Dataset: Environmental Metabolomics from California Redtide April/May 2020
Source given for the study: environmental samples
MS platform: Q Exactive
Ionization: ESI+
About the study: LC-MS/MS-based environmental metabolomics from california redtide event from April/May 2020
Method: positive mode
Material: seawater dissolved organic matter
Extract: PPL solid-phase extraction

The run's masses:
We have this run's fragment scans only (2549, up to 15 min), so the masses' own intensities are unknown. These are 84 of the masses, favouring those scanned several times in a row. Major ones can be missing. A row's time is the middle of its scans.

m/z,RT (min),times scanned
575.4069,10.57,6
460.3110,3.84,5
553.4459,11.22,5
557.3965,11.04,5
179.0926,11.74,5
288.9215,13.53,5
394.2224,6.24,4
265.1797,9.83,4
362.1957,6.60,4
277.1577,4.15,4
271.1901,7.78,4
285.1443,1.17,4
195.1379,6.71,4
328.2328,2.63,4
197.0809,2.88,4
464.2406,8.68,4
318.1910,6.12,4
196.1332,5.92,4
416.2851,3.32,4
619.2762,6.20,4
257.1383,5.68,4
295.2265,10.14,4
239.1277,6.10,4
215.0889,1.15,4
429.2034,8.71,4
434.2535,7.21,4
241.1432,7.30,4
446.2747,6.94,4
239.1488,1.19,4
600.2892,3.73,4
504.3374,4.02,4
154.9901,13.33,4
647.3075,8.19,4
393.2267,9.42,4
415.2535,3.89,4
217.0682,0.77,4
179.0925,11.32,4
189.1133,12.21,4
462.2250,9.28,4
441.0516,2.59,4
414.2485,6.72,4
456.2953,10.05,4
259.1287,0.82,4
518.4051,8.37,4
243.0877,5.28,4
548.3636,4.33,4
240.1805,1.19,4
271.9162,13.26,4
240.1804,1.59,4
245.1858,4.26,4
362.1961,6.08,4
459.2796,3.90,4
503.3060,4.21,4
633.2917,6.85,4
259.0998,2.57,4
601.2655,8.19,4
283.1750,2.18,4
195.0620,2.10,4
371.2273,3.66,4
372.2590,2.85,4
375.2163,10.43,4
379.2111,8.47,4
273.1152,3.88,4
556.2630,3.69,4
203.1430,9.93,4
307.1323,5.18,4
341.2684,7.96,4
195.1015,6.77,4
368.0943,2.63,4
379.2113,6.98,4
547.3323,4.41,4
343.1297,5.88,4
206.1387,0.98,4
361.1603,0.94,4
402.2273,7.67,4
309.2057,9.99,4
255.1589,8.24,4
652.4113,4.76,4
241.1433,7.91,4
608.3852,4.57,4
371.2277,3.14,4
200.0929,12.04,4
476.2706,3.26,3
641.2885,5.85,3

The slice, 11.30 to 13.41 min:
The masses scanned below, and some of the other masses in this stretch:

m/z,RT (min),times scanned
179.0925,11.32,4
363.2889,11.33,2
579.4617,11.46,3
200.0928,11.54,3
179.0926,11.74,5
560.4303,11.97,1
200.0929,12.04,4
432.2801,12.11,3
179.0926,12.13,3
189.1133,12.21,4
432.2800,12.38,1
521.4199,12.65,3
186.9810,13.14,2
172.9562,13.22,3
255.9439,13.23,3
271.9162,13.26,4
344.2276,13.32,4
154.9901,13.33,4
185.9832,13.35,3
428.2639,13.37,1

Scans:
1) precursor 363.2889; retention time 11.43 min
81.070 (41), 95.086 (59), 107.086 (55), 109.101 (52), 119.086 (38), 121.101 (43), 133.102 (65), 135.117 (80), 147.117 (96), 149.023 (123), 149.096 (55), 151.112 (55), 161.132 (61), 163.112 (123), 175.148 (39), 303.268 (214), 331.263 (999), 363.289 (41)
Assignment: Composition C23H39O3+; not identified further. Confidence 1.00.
Fragment ions:
- m/z 363.289 precursor
- m/z 331.263 C22H35O2+ (CH4O lost)
- m/z 303.268 C21H35O+ (C2H4O2 lost)
- m/z 163.112 C11H15O+
- m/z 161.132 C12H17+
- m/z 151.112 C10H15O+
- m/z 149.096 C10H13O+
- m/z 147.117 C11H15+
- m/z 135.117 C10H15+
- m/z 109.101 C8H13+
- m/z 107.086 C8H11+
- m/z 95.086 C7H11+
- m/z 81.070 C6H9+

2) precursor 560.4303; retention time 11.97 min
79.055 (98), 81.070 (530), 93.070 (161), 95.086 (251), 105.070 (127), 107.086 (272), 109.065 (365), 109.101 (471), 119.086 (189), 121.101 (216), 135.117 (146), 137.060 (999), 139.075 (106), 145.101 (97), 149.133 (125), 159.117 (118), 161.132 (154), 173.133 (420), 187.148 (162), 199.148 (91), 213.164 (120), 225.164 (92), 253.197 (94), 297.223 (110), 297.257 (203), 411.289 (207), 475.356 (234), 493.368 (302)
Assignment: C34H58NO5+; most likely C34H54O5 as [M+NH4]+. No structure assigned. Confidence 0.85.
Fragment ions:
- m/z 493.368 C33H49O3+
- m/z 297.257 C22H33+
- m/z 225.164 C17H21+
- m/z 213.164 C16H21+
- m/z 199.148 C15H19+
- m/z 187.148 C14H19+
- m/z 173.133 C13H17+
- m/z 161.132 C12H17+
- m/z 159.117 C12H15+
- m/z 149.133 C11H17+
- m/z 145.101 C11H13+
- m/z 139.075 C8H11O2+
- m/z 137.060 C8H9O2+
- m/z 135.117 C10H15+
- m/z 119.086 C9H11+
- m/z 109.101 C8H13+
- m/z 109.065 C7H9O+
- m/z 107.086 C8H11+
- m/z 105.070 C8H9+
- m/z 95.086 C7H11+
- m/z 93.070 C7H9+
- m/z 81.070 C6H9+
- m/z 79.055 C6H7+

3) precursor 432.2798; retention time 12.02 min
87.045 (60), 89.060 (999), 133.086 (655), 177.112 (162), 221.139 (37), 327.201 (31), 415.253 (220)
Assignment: Nonaethylene glycol, OCCOCCOCCOCCOCCOCCOCCOCCOCCO or a close isomer (C18H38O10, [M+NH4]+). Confidence 0.94.
Fragment ions:
- m/z 415.253 C18H39O10+ (NH3 lost)
- m/z 177.112 C8H17O4+
- m/z 89.060 C4H9O2+
- m/z 87.045 C4H7O2+
Chance of each structure for C18H38O10 [M+NH4]+:
- Nonaethylene glycol, OCCOCCOCCOCCOCCOCCOCCOCCOCCO, p=0.44
- not listed, p=0.56

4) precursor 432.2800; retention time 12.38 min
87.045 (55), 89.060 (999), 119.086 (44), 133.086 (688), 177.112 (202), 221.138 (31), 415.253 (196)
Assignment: Nonaethylene glycol, OCCOCCOCCOCCOCCOCCOCCOCCOCCO or a close isomer (C18H38O10, [M+NH4]+). Confidence 0.94. Class: Organooxygen compounds.
Fragment ions:
- m/z 177.112 C8H17O4+
- m/z 119.086 C9H11+
- m/z 89.060 C4H9O2+
- m/z 87.045 C4H7O2+
Chance of each structure for C18H38O10 [M+NH4]+:
- Nonaethylene glycol, OCCOCCOCCOCCOCCOCCOCCOCCOCCO, p=0.44
- not listed, p=0.56

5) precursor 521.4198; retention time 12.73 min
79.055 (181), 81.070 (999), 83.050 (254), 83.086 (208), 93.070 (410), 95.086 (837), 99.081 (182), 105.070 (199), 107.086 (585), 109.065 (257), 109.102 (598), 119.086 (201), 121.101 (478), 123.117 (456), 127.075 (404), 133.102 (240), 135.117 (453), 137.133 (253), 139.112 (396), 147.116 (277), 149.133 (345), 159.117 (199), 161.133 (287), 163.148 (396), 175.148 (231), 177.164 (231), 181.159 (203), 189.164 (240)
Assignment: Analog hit: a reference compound | CC(=O)OC(C)(C)C1CCC(C)(C2CCC3(C)C2CCC2C4(C)CCC(O)C(C)(C)C4CCC23C)O1 | [M+H]+ | delta +18.0106 | +H2O. That gives C32H57O5+. The link is tentative.
Fragment ions:
- m/z 189.164 C14H21+
- m/z 181.159 C12H21O+
- m/z 175.148 C13H19+
- m/z 163.148 C12H19+
- m/z 161.133 C12H17+
- m/z 159.117 C12H15+
- m/z 149.133 C11H17+
- m/z 147.116 C11H15+
- m/z 139.112 C9H15O+
- m/z 137.133 C10H17+
- m/z 135.117 C10H15+
- m/z 123.117 C9H15+
- m/z 119.086 C9H11+
- m/z 109.102 C8H13+
- m/z 109.065 C7H9O+
- m/z 107.086 C8H11+
- m/z 105.070 C8H9+
- m/z 99.081 C6H11O+
- m/z 95.086 C7H11+
- m/z 93.070 C7H9+
- m/z 83.086 C6H11+
- m/z 81.070 C6H9+

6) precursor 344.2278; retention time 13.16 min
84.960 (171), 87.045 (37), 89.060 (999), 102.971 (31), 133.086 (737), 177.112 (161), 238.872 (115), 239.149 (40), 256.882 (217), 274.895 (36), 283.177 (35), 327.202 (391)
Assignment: heptaethylene glycol, OCCOCCOCCOCCOCCOCCOCCO or a close isomer (C14H30O8, [M+NH4]+). Confidence 0.95.
Fragment ions:
- m/z 327.202 C14H31O8+ (NH3 lost)
- m/z 177.112 C8H17O4+
- m/z 89.060 C4H9O2+
Chance of each structure for C14H30O8 [M+NH4]+:
- heptaethylene glycol, OCCOCCOCCOCCOCCOCCOCCO, p=0.46
- not listed, p=0.54

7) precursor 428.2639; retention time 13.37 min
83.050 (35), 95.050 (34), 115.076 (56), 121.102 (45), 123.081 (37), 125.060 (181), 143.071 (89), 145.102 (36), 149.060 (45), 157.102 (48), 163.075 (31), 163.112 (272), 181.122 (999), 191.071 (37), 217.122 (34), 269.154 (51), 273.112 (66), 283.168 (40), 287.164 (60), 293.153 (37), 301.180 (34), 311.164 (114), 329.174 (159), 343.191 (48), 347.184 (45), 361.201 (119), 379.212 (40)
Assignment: C22H38NO7+; most likely C22H34O7 as [M+NH4]+. No structure assigned. Confidence 0.87.
Fragment ions:
- m/z 361.201 C21H29O5+
- m/z 343.191 C21H27O4+
- m/z 329.174 C20H25O4+
- m/z 311.164 C20H23O3+
- m/z 181.122 C11H17O2+
- m/z 163.112 C11H15O+
- m/z 157.102 C12H13+
- m/z 149.060 C9H9O2+
- m/z 143.071 C7H11O3+
- m/z 125.060 C7H9O2+
- m/z 115.076 C6H11O2+

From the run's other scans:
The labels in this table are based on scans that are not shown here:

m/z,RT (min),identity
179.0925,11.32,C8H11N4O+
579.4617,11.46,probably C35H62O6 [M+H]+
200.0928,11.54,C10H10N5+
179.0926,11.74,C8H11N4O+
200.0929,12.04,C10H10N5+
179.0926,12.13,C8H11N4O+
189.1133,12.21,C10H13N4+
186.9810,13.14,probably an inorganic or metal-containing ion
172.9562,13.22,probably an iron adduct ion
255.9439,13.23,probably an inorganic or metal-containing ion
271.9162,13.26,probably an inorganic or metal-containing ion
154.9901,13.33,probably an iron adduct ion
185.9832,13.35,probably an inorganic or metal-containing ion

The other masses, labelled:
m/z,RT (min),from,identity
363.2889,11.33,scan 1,C23H39O3+
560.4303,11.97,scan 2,probably C34H54O5 [M+NH4]+
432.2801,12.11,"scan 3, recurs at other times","Nonaethylene glycol or an isomer, C18H38O10 [M+NH4]+, usually a lab contaminant (perhaps background, or a peak's tail)"
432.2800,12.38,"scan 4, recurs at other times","Nonaethylene glycol or an isomer, C18H38O10 [M+NH4]+, usually a lab contaminant (perhaps background, or a peak's tail)"
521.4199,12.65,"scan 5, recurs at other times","C32H57O5+ (perhaps background, or a peak's tail)"
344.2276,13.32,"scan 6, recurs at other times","heptaethylene glycol or an isomer, C14H30O8 [M+NH4]+, usually a lab contaminant (perhaps background, or a peak's tail)"
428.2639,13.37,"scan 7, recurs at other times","probably C22H34O7 [M+NH4]+ (perhaps background, or a peak's tail)"